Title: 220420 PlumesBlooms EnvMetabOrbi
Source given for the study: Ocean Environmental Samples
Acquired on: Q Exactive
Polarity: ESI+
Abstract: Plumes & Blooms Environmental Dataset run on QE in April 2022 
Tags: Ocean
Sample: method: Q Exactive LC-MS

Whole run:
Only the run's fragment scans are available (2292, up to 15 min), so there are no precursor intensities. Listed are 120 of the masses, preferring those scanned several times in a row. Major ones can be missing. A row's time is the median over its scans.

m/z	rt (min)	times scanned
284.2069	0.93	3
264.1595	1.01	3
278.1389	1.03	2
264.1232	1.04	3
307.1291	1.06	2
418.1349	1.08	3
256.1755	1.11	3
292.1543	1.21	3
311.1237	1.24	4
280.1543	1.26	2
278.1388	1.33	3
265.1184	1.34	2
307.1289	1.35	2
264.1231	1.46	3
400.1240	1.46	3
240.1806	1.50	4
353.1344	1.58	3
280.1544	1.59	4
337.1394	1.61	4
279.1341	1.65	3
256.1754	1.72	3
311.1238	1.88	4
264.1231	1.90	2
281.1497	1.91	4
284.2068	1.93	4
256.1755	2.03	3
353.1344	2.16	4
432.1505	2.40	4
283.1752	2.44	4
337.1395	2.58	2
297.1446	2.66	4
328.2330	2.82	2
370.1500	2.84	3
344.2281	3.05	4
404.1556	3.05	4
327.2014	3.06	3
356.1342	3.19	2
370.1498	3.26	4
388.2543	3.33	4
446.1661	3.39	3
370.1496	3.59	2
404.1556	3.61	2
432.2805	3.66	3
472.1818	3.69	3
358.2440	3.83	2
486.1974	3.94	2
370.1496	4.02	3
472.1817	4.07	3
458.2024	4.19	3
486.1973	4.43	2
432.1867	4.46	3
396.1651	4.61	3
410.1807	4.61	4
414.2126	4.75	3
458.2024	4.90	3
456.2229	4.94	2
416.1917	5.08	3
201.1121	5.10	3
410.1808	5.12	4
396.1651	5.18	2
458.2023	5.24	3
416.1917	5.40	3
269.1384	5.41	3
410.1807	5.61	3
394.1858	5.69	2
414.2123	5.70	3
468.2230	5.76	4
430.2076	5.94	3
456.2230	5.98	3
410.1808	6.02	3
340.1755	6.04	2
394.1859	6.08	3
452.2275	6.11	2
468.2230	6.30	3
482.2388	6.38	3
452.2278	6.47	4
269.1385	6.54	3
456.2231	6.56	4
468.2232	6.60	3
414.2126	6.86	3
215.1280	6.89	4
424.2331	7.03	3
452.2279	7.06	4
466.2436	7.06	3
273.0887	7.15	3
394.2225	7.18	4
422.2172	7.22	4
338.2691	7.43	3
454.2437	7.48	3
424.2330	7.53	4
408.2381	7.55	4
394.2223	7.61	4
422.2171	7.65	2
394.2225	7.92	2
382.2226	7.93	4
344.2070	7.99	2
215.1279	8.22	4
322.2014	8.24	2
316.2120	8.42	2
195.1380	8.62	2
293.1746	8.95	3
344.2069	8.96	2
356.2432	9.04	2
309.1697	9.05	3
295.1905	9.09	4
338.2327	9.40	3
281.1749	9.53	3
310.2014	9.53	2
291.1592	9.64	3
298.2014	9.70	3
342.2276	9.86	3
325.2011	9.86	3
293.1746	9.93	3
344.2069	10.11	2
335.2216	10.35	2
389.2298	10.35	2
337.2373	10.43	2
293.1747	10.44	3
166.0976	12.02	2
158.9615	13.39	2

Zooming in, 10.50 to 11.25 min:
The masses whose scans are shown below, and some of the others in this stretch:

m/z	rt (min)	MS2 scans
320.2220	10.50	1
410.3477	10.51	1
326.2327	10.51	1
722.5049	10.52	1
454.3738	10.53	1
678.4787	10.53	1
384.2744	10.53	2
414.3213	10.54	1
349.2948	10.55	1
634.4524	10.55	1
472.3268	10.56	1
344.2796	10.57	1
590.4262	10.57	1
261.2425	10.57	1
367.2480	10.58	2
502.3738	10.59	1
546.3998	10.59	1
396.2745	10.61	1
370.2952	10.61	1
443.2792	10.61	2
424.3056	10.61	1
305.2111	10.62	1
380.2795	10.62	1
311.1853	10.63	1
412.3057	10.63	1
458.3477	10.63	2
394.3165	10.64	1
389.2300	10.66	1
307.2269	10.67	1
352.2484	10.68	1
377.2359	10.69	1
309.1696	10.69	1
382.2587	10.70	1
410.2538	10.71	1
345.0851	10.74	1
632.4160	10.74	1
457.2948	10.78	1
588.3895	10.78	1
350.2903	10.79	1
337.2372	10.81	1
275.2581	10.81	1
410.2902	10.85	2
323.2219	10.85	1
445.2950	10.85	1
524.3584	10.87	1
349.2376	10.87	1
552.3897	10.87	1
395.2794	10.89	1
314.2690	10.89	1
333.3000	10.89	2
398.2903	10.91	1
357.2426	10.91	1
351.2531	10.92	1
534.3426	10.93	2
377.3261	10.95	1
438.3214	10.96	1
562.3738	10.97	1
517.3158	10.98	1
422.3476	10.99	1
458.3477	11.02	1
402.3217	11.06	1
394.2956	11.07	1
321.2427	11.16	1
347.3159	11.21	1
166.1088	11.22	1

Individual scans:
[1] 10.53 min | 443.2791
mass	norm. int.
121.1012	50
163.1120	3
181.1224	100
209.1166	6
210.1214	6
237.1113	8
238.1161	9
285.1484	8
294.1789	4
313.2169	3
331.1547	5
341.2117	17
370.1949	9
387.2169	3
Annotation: Ion formula C27H39O5+; adduct and structure open.
Assigned peaks:
- m/z 121.1012 C9H13+
- m/z 181.1224 C11H17O2+
- m/z 209.1166 C12H17O3+
- m/z 237.1113 C13H17O4+
- m/z 285.1484 C18H21O3+
- m/z 331.1547 C19H23O5+
- m/z 341.2117 C22H29O3+

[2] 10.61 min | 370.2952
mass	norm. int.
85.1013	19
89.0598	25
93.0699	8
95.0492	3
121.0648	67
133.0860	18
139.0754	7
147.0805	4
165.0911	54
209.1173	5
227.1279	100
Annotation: Likely formula C21H36O4 ([M+NH4]+, ion C21H40NO4+).
Assigned peaks:
- m/z 85.1013 C6H13+
- m/z 93.0699 C7H9+
- m/z 121.0648 C8H9O+
- m/z 139.0754 C8H11O2+
- m/z 147.0805 C10H11O+
- m/z 165.0911 C10H13O2+
- m/z 227.1279 C12H19O4+
Possible structures for C21H36O4 [M+NH4]+ (probability):
- CCCCCCC(C)(C)c1ccc(OCCOCCOCCO)cc1: 29%
- something else: 71%

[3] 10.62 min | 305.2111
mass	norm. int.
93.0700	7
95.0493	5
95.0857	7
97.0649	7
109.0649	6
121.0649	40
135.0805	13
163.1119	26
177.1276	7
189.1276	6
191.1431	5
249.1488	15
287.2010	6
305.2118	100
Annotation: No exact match. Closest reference: FA 18:3;O ([M+H-H2O]+ 277.2162), shifted by +27.9949 (+CO). Ion formula C19H29O3+. The scaffold is a hypothesis.
Assigned peaks:
- m/z 93.0700 C7H9+
- m/z 95.0493 C6H7O+
- m/z 95.0857 C7H11+
- m/z 97.0649 C6H9O+
- m/z 109.0649 C7H9O+
- m/z 121.0649 C8H9O+
- m/z 135.0805 C9H11O+
- m/z 163.1119 C11H15O+
- m/z 177.1276 C12H17O+
- m/z 189.1276 C13H17O+
- m/z 191.1431 C13H19O+
- m/z 249.1488 C15H21O3+ (C4H8 lost)
- m/z 287.2010 C19H27O2+ (H2O lost)
- m/z 305.2118 precursor

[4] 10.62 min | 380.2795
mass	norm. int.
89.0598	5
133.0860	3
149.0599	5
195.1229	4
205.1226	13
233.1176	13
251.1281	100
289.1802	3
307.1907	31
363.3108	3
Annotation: Likely formula C22H34O4 ([M+NH4]+, ion C22H38NO4+).
Assigned peaks:
- m/z 149.0599 C9H9O2+
- m/z 205.1226 C13H17O2+
- m/z 251.1281 C14H19O4+
- m/z 307.1907 C18H27O4+ (C4H11N lost)

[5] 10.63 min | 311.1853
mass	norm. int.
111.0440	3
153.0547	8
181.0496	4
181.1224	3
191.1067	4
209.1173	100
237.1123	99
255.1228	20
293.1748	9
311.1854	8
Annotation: Tentative composition C17H27O5+.
Assigned peaks:
- m/z 153.0547 C8H9O3+
- m/z 181.0496 C9H9O4+
- m/z 209.1173 C12H17O3+
- m/z 237.1123 C13H17O4+ (C4H10O lost)
- m/z 255.1228 C13H19O5+ (C4H8 lost)
- m/z 293.1748 C17H25O4+ (H2O lost)
- m/z 311.1854 precursor

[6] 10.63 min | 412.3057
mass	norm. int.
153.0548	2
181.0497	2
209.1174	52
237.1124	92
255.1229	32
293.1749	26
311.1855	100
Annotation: Likely formula C23H38O5 ([M+NH4]+, ion C23H42NO5+).
Assigned peaks:
- m/z 209.1174 C12H17O3+
- m/z 255.1229 C13H19O5+
- m/z 311.1855 C17H27O5+

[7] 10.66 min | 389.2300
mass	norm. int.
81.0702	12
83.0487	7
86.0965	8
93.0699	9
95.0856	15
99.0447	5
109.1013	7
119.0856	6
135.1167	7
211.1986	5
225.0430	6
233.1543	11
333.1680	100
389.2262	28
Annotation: Likely formula C21H34O5 ([M+Na]+, ion C21H34NaO5+).
Assigned peaks:
- m/z 81.0702 C6H9+
- m/z 83.0487 C5H7O+
- m/z 93.0699 C7H9+
- m/z 95.0856 C7H11+
- m/z 99.0447 C5H7O2+
- m/z 109.1013 C8H13+
- m/z 119.0856 C9H11+
- m/z 135.1167 C10H15+
- m/z 233.1543 C15H21O2+
- m/z 333.1680 C17H26NaO5+ (C4H8 lost)
- m/z 389.2262 precursor

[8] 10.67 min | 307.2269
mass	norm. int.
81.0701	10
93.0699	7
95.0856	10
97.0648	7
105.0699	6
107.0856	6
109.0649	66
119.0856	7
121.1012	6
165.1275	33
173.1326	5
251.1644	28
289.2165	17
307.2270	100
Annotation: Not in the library, but it fragments like FA 18:3 offset by +27.9949 = +CO. Likely C19H30O3, observed as [M+H]+. The scaffold is a hypothesis.
Assigned peaks:
- m/z 81.0701 C6H9+
- m/z 93.0699 C7H9+
- m/z 95.0856 C7H11+
- m/z 97.0648 C6H9O+
- m/z 105.0699 C8H9+
- m/z 107.0856 C8H11+
- m/z 109.0649 C7H9O+
- m/z 119.0856 C9H11+
- m/z 121.1012 C9H13+
- m/z 165.1275 C11H17O+
- m/z 173.1326 C13H17+
- m/z 251.1644 C15H23O3+ (C4H8 lost)
- m/z 289.2165 C19H29O2+ (H2O lost)
- m/z 307.2270 precursor

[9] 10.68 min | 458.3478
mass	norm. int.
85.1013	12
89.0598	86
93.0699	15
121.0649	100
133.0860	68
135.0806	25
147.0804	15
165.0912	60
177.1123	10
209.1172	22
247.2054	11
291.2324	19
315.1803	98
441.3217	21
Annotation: Likely formula C25H44O6 ([M+NH4]+, ion C25H48NO6+).
Assigned peaks:
- m/z 85.1013 C6H13+
- m/z 93.0699 C7H9+
- m/z 121.0649 C8H9O+
- m/z 135.0806 C9H11O+
- m/z 147.0804 C10H11O+
- m/z 165.0912 C10H13O2+
- m/z 209.1172 C12H17O3+
- m/z 247.2054 C17H27O+
- m/z 315.1803 C16H27O6+
- m/z 441.3217 C25H45O6+ (NH3 lost)
Possible structures for C25H44O6 [M+NH4]+ (probability):
- CCCCCCC(C)(C)c1ccc(OCCOCCOCCOCCOCCO)cc1: 28%
- CCCCCCCCCc1ccc(OCCOCCOCCOCCOCCO)cc1: 14%
- something else: 58%

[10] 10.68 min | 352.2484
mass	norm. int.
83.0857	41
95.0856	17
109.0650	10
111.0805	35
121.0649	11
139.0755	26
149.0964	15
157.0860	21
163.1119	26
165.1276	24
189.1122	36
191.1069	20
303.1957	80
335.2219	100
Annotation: Likely formula C20H30O4 ([M+NH4]+, ion C20H34NO4+).
Assigned peaks:
- m/z 83.0857 C6H11+
- m/z 95.0856 C7H11+
- m/z 109.0650 C7H9O+
- m/z 111.0805 C7H11O+
- m/z 121.0649 C8H9O+
- m/z 139.0755 C8H11O2+
- m/z 149.0964 C10H13O+
- m/z 157.0860 C8H13O3+
- m/z 163.1119 C11H15O+
- m/z 165.1276 C11H17O+
- m/z 189.1122 C9H17O4+
- m/z 191.1069 C12H15O2+
- m/z 303.1957 C19H27O3+
- m/z 335.2219 C20H31O4+ (NH3 lost)

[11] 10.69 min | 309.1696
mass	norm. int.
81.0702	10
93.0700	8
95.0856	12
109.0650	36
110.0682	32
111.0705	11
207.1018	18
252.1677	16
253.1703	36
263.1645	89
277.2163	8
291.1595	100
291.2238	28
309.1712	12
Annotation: Ion formula C17H25O5+; adduct and structure open.
Assigned peaks:
- m/z 81.0702 C6H9+
- m/z 93.0700 C7H9+
- m/z 95.0856 C7H11+
- m/z 109.0650 C7H9O+
- m/z 207.1018 C12H15O3+
- m/z 263.1645 C16H23O3+ (CH2O2 lost)
- m/z 291.1595 C17H23O4+ (H2O lost)
- m/z 309.1712 precursor

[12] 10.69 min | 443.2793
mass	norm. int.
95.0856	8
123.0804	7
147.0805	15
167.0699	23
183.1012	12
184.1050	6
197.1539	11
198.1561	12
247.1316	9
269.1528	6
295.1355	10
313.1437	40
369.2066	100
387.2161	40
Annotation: Ion formula C27H39O5+; adduct and structure open. A better scan would help confirm this.
Assigned peaks:
- m/z 95.0856 C7H11+
- m/z 123.0804 C8H11O+
- m/z 147.0805 C10H11O+
- m/z 167.0699 C9H11O3+
- m/z 183.1012 C10H15O3+
- m/z 197.1539 C12H21O2+
- m/z 313.1437 C19H21O4+
- m/z 369.2066 C23H29O4+ (C4H10O lost)
- m/z 387.2161 C23H31O5+ (C4H8 lost)

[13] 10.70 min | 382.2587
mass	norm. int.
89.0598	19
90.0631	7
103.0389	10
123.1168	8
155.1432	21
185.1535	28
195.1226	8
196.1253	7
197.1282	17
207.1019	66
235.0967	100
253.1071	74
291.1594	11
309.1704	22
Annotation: Likely formula C21H32O5 ([M+NH4]+, ion C21H36NO5+).
Assigned peaks:
- m/z 103.0389 C4H7O3+
- m/z 123.1168 C9H15+
- m/z 155.1432 C10H19O+
- m/z 185.1535 C11H21O2+
- m/z 195.1226 C8H19O5+
- m/z 207.1019 C12H15O3+
- m/z 253.1071 C13H17O5+
- m/z 309.1704 C17H25O5+ (C4H11N lost)

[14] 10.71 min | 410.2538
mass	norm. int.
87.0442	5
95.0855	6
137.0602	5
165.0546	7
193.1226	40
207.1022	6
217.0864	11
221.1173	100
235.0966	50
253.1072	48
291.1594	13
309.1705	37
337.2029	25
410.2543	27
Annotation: Tentative composition C22H36NO6+.
Assigned peaks:
- m/z 87.0442 C4H7O2+
- m/z 95.0855 C7H11+
- m/z 137.0602 C8H9O2+
- m/z 165.0546 C9H9O3+
- m/z 193.1226 C12H17O2+
- m/z 207.1022 C12H15O3+
- m/z 217.0864 C13H13O3+
- m/z 221.1173 C13H17O3+
- m/z 235.0966 C13H15O4+
- m/z 253.1072 C13H17O5+
- m/z 291.1594 C17H23O4+
- m/z 309.1705 C17H25O5+
- m/z 337.2029 C22H27NO2+•
- m/z 410.2543 precursor

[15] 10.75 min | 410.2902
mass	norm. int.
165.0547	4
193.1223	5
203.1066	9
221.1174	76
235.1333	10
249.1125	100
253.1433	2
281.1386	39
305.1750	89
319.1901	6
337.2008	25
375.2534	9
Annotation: Likely formula C23H36O5 ([M+NH4]+, ion C23H40NO5+). Much of the strong signal is not assigned to this ion.

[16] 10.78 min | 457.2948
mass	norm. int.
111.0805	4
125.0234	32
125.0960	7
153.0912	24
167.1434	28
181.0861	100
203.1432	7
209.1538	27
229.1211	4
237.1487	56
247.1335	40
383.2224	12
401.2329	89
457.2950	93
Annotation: Ion formula C28H41O5+; adduct and structure open.
Assigned peaks:
- m/z 125.0234 C6H5O3+
- m/z 125.0960 C8H13O+
- m/z 153.0912 C9H13O2+
- m/z 167.1434 C11H19O+
- m/z 181.0861 C10H13O3+
- m/z 203.1432 C14H19O+
- m/z 209.1538 C13H21O2+
- m/z 237.1487 C14H21O3+
- m/z 247.1335 C15H19O3+
- m/z 383.2224 C24H31O4+ (C4H10O lost)
- m/z 401.2329 C24H33O5+ (C4H8 lost)
- m/z 457.2950 precursor

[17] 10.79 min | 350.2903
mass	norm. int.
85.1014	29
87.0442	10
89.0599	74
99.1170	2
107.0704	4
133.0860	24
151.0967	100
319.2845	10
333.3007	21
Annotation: Tentative composition C18H40NO5+.
Assigned peaks:
- m/z 85.1014 C6H13+
- m/z 87.0442 C4H7O2+
- m/z 107.0704 C4H11O3+
- m/z 151.0967 C6H15O4+

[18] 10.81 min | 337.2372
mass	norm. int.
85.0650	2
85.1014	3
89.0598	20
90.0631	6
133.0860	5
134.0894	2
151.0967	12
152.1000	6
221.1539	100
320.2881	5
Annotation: Likely formula C20H32O4 ([M+H]+, ion C20H33O4+).
Assigned peaks:
- m/z 151.0967 C6H15O4+
- m/z 221.1539 C14H21O2+

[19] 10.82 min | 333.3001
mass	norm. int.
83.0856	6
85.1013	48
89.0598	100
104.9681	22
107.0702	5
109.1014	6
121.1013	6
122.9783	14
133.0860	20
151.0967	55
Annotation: Likely formula C19H40O4 ([M+H]+, ion C19H41O4+). Class: Organooxygen compounds.
Assigned peaks:
- m/z 83.0856 C6H11+
- m/z 85.1013 C6H13+
- m/z 107.0702 C4H11O3+
- m/z 109.1014 C8H13+
- m/z 121.1013 C9H13+
- m/z 151.0967 C6H15O4+
Possible structures for C19H40O4 [M+H]+ (probability):
- 2-[2-(2-tridecoxyethoxy)ethoxy]ethanol, CCCCCCCCCCCCCOCCOCCOCCO: 51%
- something else: 49%

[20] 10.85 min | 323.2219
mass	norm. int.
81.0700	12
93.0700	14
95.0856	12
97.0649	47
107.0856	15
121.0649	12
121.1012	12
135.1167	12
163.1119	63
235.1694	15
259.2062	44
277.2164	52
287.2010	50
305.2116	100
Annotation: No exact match. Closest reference: FA 18:2;O3 ([M+H-2H2O]+ 293.2111), shifted by +30.0106 (+CH2O). Ion formula C19H31O4+. The scaffold is a hypothesis.
Assigned peaks:
- m/z 81.0700 C6H9+
- m/z 93.0700 C7H9+
- m/z 95.0856 C7H11+
- m/z 97.0649 C6H9O+
- m/z 107.0856 C8H11+
- m/z 121.0649 C8H9O+
- m/z 121.1012 C9H13+
- m/z 135.1167 C10H15+
- m/z 163.1119 C11H15O+
- m/z 259.2062 C18H27O+ (CH2O2 + H2O lost)
- m/z 277.2164 C18H29O2+ (CH2O2 lost)
- m/z 287.2010 C19H27O2+ (2 H2O lost)
- m/z 305.2116 C19H29O3+ (H2O lost)

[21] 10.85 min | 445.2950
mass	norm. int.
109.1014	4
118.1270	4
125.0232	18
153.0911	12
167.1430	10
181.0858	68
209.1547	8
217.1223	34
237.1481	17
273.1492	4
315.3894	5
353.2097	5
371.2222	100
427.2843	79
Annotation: Ion formula C27H41O5+; adduct and structure open.
Assigned peaks:
- m/z 109.1014 C8H13+
- m/z 125.0232 C6H5O3+
- m/z 153.0911 C9H13O2+
- m/z 167.1430 C11H19O+
- m/z 181.0858 C10H13O3+
- m/z 209.1547 C13H21O2+
- m/z 217.1223 C14H17O2+
- m/z 237.1481 C14H21O3+
- m/z 273.1492 C17H21O3+
- m/z 371.2222 C23H31O4+ (C4H10O lost)
- m/z 427.2843 C27H39O4+ (H2O lost)

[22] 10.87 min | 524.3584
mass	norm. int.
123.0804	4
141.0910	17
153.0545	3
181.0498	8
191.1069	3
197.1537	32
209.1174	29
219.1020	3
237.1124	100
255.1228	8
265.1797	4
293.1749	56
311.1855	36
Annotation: Tentative composition C29H50NO7+.
Assigned peaks:
- m/z 123.0804 C8H11O+
- m/z 141.0910 C8H13O2+
- m/z 181.0498 C9H9O4+
- m/z 197.1537 C12H21O2+
- m/z 209.1174 C12H17O3+
- m/z 237.1124 C13H17O4+
- m/z 255.1228 C13H19O5+
- m/z 293.1749 C17H25O4+
- m/z 311.1855 C17H27O5+

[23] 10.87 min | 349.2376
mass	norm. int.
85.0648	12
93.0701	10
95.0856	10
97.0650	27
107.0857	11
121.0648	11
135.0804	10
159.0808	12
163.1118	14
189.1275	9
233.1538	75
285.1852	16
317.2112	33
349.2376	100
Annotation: Ion formula C21H33O4+; adduct and structure open.
Assigned peaks:
- m/z 85.0648 C5H9O+
- m/z 93.0701 C7H9+
- m/z 95.0856 C7H11+
- m/z 97.0650 C6H9O+
- m/z 107.0857 C8H11+
- m/z 121.0648 C8H9O+
- m/z 135.0804 C9H11O+
- m/z 159.0808 C11H11O+
- m/z 163.1118 C11H15O+
- m/z 189.1275 C13H17O+
- m/z 233.1538 C15H21O2+
- m/z 285.1852 C19H25O2+
- m/z 317.2112 C20H29O3+ (CH4O lost)
- m/z 349.2376 precursor

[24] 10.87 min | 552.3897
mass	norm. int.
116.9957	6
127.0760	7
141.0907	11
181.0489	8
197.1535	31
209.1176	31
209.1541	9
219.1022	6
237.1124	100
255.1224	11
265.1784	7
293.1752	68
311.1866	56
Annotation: Likely formula C31H50O7 ([M+NH4]+, ion C31H54NO7+).
Assigned peaks:
- m/z 127.0760 C7H11O2+
- m/z 141.0907 C8H13O2+
- m/z 181.0489 C9H9O4+
- m/z 197.1535 C12H21O2+
- m/z 209.1176 C12H17O3+
- m/z 209.1541 C13H21O2+
- m/z 219.1022 C13H15O3+
- m/z 237.1124 C13H17O4+
- m/z 255.1224 C13H19O5+
- m/z 293.1752 C17H25O4+

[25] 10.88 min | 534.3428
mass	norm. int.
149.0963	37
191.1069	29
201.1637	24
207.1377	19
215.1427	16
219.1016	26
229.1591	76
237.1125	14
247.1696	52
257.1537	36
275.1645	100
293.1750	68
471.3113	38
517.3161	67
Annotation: Likely formula C30H44O7 ([M+NH4]+, ion C30H48NO7+).
Assigned peaks:
- m/z 149.0963 C10H13O+
- m/z 191.1069 C12H15O2+
- m/z 201.1637 C15H21+
- m/z 207.1377 C13H19O2+
- m/z 215.1427 C15H19O+
- m/z 219.1016 C13H15O3+
- m/z 229.1591 C16H21O+
- m/z 237.1125 C13H17O4+
- m/z 247.1696 C16H23O2+
- m/z 257.1537 C17H21O2+
- m/z 275.1645 C17H23O3+
- m/z 293.1750 C17H25O4+
- m/z 471.3113 C29H43O5+ (CH5NO2 lost)
- m/z 517.3161 C30H45O7+ (NH3 lost)

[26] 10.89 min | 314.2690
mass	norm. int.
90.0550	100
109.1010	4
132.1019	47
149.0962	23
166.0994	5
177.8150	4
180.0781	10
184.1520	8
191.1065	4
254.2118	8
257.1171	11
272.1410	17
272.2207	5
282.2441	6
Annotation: Likely formula C18H35NO3 ([M+H]+, ion C18H36NO3+).
Assigned peaks:
- m/z 90.0550 C3H8NO2+
- m/z 109.1010 C8H13+
- m/z 132.1019 C6H14NO2+
- m/z 149.0962 C10H13O+
- m/z 254.2118 C15H28NO2+ (C3H8O lost)

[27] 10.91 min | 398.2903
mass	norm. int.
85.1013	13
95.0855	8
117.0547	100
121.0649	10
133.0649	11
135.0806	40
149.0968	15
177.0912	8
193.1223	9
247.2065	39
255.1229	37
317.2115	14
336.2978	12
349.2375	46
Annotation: Likely formula C22H36O5 ([M+NH4]+, ion C22H40NO5+).
Assigned peaks:
- m/z 85.1013 C6H13+
- m/z 95.0855 C7H11+
- m/z 117.0547 C5H9O3+
- m/z 121.0649 C8H9O+
- m/z 133.0649 C9H9O+
- m/z 135.0806 C9H11O+
- m/z 149.0968 C10H13O+
- m/z 177.0912 C11H13O2+
- m/z 193.1223 C12H17O2+
- m/z 247.2065 C17H27O+
- m/z 255.1229 C13H19O5+
- m/z 317.2115 C20H29O3+
- m/z 349.2375 C21H33O4+

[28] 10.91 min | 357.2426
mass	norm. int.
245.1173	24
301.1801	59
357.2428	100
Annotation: Likely formula C23H32O3 ([M+H]+, ion C23H33O3+).
Assigned peaks:
- m/z 245.1173 C15H17O3+
- m/z 301.1801 C19H25O3+ (C4H8 lost)
- m/z 357.2428 precursor

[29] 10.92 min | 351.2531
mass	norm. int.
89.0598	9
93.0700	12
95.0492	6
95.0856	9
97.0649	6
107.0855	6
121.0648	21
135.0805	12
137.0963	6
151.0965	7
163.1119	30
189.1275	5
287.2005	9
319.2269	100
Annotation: Likely formula C21H34O4 ([M+H]+, ion C21H35O4+).
Assigned peaks:
- m/z 93.0700 C7H9+
- m/z 95.0492 C6H7O+
- m/z 95.0856 C7H11+
- m/z 97.0649 C6H9O+
- m/z 107.0855 C8H11+
- m/z 121.0648 C8H9O+
- m/z 135.0805 C9H11O+
- m/z 137.0963 C9H13O+
- m/z 151.0965 C6H15O4+
- m/z 163.1119 C11H15O+
- m/z 189.1275 C13H17O+
- m/z 287.2005 C19H27O2+
- m/z 319.2269 C20H31O3+ (CH4O lost)

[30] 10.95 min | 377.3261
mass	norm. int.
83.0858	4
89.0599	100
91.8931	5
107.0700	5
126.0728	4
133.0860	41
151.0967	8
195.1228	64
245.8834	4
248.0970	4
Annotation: Likely formula C21H44O5 ([M+H]+, ion C21H45O5+).
Assigned peaks:
- m/z 83.0858 C6H11+
- m/z 107.0700 C4H11O3+
- m/z 151.0967 C6H15O4+
- m/z 195.1228 C8H19O5+
Possible structures for C21H44O5 [M+H]+ (probability):
- 2-[2-[2-(2-tridecoxyethoxy)ethoxy]ethoxy]ethanol, CCCCCCCCCCCCCOCCOCCOCCOCCO: 46%
- 2-[2-[2-[2-(11-methyldodecoxy)ethoxy]ethoxy]ethoxy]ethanol, CC(C)CCCCCCCCCCOCCOCCOCCOCCO: 3%
- something else: 51%

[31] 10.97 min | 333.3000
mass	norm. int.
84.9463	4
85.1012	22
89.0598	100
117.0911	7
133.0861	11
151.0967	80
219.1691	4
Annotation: Tentatively 2-[2-(2-tridecoxyethoxy)ethoxy]ethanol, CCCCCCCCCCCCCOCCOCCOCCO or a related isomer (C19H40O4, [M+H]+).
Assigned peaks:
- m/z 85.1012 C6H13+
- m/z 117.0911 C6H13O2+
- m/z 151.0967 C6H15O4+

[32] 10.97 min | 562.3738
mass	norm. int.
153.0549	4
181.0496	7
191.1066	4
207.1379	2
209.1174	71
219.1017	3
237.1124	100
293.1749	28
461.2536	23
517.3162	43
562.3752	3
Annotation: Level 4: C32H52NO7+.
Assigned peaks:
- m/z 153.0549 C8H9O3+
- m/z 181.0496 C9H9O4+
- m/z 209.1174 C12H17O3+
- m/z 237.1124 C13H17O4+
- m/z 293.1749 C17H25O4+
- m/z 461.2536 C26H37O7+
- m/z 517.3162 C30H45O7+ (C2H7N lost)
- m/z 562.3752 precursor

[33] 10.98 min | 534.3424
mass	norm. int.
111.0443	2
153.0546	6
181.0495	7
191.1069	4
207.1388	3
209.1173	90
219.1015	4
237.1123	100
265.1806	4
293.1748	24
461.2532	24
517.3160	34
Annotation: Likely formula C30H44O7 ([M+NH4]+, ion C30H48NO7+).
Assigned peaks:
- m/z 153.0546 C8H9O3+
- m/z 181.0495 C9H9O4+
- m/z 191.1069 C12H15O2+
- m/z 209.1173 C12H17O3+
- m/z 237.1123 C13H17O4+
- m/z 293.1748 C17H25O4+
- m/z 461.2532 C26H37O7+ (C4H11N lost)
- m/z 517.3160 C30H45O7+ (NH3 lost)

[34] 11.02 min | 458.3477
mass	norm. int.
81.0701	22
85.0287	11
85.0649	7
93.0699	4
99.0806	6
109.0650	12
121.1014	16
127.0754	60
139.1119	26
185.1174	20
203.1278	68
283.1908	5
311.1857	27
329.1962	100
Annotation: Likely formula C25H44O6 ([M+NH4]+, ion C25H48NO6+).
Assigned peaks:
- m/z 81.0701 C6H9+
- m/z 85.0287 C4H5O2+
- m/z 85.0649 C5H9O+
- m/z 99.0806 C6H11O+
- m/z 109.0650 C7H9O+
- m/z 121.1014 C9H13+
- m/z 127.0754 C7H11O2+
- m/z 139.1119 C9H15O+
- m/z 185.1174 C10H17O3+
- m/z 203.1278 C10H19O4+
- m/z 283.1908 C16H27O4+
- m/z 329.1962 C17H29O6+

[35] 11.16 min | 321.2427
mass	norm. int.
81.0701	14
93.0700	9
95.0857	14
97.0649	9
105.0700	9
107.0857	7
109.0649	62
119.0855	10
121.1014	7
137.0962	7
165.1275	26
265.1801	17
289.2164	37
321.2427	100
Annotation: Likely formula C20H32O3 ([M+H]+, ion C20H33O3+).
Assigned peaks:
- m/z 81.0701 C6H9+
- m/z 93.0700 C7H9+
- m/z 95.0857 C7H11+
- m/z 97.0649 C6H9O+
- m/z 105.0700 C8H9+
- m/z 107.0857 C8H11+
- m/z 109.0649 C7H9O+
- m/z 119.0855 C9H11+
- m/z 121.1014 C9H13+
- m/z 137.0962 C9H13O+
- m/z 165.1275 C11H17O+
- m/z 265.1801 C16H25O3+ (C4H8 lost)
- m/z 289.2164 C19H29O2+ (CH4O lost)
- m/z 321.2427 precursor

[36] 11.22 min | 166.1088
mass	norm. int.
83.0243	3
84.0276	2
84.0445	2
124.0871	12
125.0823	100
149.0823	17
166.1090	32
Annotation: Ion formula C7H12N5+; adduct and structure open.
Assigned peaks:
- m/z 124.0871 C6H10N3+ (CH2N2 lost)
- m/z 125.0823 C5H9N4+ (C2H3N lost)
- m/z 149.0823 C7H9N4+ (NH3 lost)
- m/z 166.1090 precursor

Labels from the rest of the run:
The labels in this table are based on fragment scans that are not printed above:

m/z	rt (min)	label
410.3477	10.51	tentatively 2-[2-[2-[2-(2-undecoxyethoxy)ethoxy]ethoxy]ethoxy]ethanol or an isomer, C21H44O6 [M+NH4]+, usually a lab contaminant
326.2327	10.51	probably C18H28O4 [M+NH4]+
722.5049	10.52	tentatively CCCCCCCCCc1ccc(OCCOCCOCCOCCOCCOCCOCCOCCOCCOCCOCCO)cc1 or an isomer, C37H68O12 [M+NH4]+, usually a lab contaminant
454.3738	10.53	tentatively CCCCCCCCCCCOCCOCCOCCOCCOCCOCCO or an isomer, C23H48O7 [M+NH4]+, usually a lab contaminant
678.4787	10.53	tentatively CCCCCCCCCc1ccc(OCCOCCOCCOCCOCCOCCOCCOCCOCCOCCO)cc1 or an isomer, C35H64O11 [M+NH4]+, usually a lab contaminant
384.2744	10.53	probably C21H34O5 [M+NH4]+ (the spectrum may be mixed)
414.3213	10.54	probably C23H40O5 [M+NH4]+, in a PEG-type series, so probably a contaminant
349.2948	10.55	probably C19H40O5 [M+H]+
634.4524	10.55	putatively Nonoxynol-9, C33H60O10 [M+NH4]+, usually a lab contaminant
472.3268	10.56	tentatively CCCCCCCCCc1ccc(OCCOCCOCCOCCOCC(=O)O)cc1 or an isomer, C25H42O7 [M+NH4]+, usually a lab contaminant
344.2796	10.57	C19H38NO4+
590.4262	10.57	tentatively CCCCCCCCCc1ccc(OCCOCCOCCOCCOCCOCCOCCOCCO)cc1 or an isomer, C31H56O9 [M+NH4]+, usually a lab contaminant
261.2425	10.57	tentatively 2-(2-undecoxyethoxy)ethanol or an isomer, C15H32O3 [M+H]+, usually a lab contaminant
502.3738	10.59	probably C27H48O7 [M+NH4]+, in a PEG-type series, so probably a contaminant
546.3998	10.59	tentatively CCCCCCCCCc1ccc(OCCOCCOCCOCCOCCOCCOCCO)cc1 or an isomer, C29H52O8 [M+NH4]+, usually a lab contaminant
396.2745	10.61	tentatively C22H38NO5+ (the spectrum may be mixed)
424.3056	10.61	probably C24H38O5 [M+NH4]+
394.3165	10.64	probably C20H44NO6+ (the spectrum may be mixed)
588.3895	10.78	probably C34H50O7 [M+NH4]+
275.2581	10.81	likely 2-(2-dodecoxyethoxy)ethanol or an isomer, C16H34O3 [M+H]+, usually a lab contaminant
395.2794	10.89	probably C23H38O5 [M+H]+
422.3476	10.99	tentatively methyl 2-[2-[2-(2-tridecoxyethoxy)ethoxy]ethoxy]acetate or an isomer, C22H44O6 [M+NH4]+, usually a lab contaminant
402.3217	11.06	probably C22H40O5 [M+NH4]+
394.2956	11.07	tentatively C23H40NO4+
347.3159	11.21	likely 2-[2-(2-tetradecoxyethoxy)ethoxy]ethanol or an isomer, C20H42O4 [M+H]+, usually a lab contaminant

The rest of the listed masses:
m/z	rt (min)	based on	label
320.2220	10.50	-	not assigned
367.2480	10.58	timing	probably [M+H]+ of the molecule that gives 389.2300 (C21H34O5)
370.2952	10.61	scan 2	probably C21H36O4 [M+NH4]+, in a PEG-type series, so probably a contaminant
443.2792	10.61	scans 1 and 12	C27H39O5+
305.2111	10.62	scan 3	C19H29O3+
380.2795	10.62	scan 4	probably C22H34O4 [M+NH4]+
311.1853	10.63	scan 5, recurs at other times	tentatively C17H27O5+ (perhaps background, or a peak's tail)
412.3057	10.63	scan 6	probably C23H38O5 [M+NH4]+
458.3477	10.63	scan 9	probably C25H44O6 [M+NH4]+, in a PEG-type series, so probably a contaminant
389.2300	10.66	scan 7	probably C21H34O5 [M+Na]+
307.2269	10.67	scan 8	probably C19H30O3 [M+H]+
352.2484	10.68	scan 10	probably C20H30O4 [M+NH4]+
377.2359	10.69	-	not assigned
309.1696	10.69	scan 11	C17H25O5+
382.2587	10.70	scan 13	probably C21H32O5 [M+NH4]+
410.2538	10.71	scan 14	tentatively C22H36NO6+
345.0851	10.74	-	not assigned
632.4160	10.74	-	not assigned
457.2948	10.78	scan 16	C28H41O5+
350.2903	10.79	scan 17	tentatively C18H40NO5+
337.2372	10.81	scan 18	probably C20H32O4 [M+H]+
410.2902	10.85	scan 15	probably C23H36O5 [M+NH4]+ (the spectrum may be mixed)
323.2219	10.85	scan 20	C19H31O4+
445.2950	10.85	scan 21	C27H41O5+
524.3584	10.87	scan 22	tentatively C29H50NO7+
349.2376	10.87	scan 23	C21H33O4+
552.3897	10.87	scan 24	probably C31H50O7 [M+NH4]+
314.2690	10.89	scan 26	probably C18H35NO3 [M+H]+
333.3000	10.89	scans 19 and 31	tentatively 2-[2-(2-tridecoxyethoxy)ethoxy]ethanol or an isomer, C19H40O4 [M+H]+, usually a lab contaminant
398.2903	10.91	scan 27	probably C22H36O5 [M+NH4]+
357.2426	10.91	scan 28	probably C23H32O3 [M+H]+
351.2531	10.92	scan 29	probably C21H34O4 [M+H]+
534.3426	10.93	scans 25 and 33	probably C30H44O7 [M+NH4]+
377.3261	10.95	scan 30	probably C21H44O5 [M+H]+
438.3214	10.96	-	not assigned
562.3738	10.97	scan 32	C32H52NO7+
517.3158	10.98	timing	probably [M+H]+ of the molecule that gives 534.3426 (C30H44O7)
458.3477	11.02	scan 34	probably C25H44O6 [M+NH4]+, in a PEG-type series, so probably a contaminant
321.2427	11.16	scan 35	probably C20H32O3 [M+H]+
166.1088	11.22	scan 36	C7H12N5+

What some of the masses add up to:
- At 10.66 min, 2 masses probably come from one molecule, C21H34O5: 389.2300 [M+Na]+ and 367.2480 [M+H]+.
- At 10.93 min, 2 masses probably come from one molecule, C30H44O7: 534.3426 [M+NH4]+ and 517.3158 [M+H]+.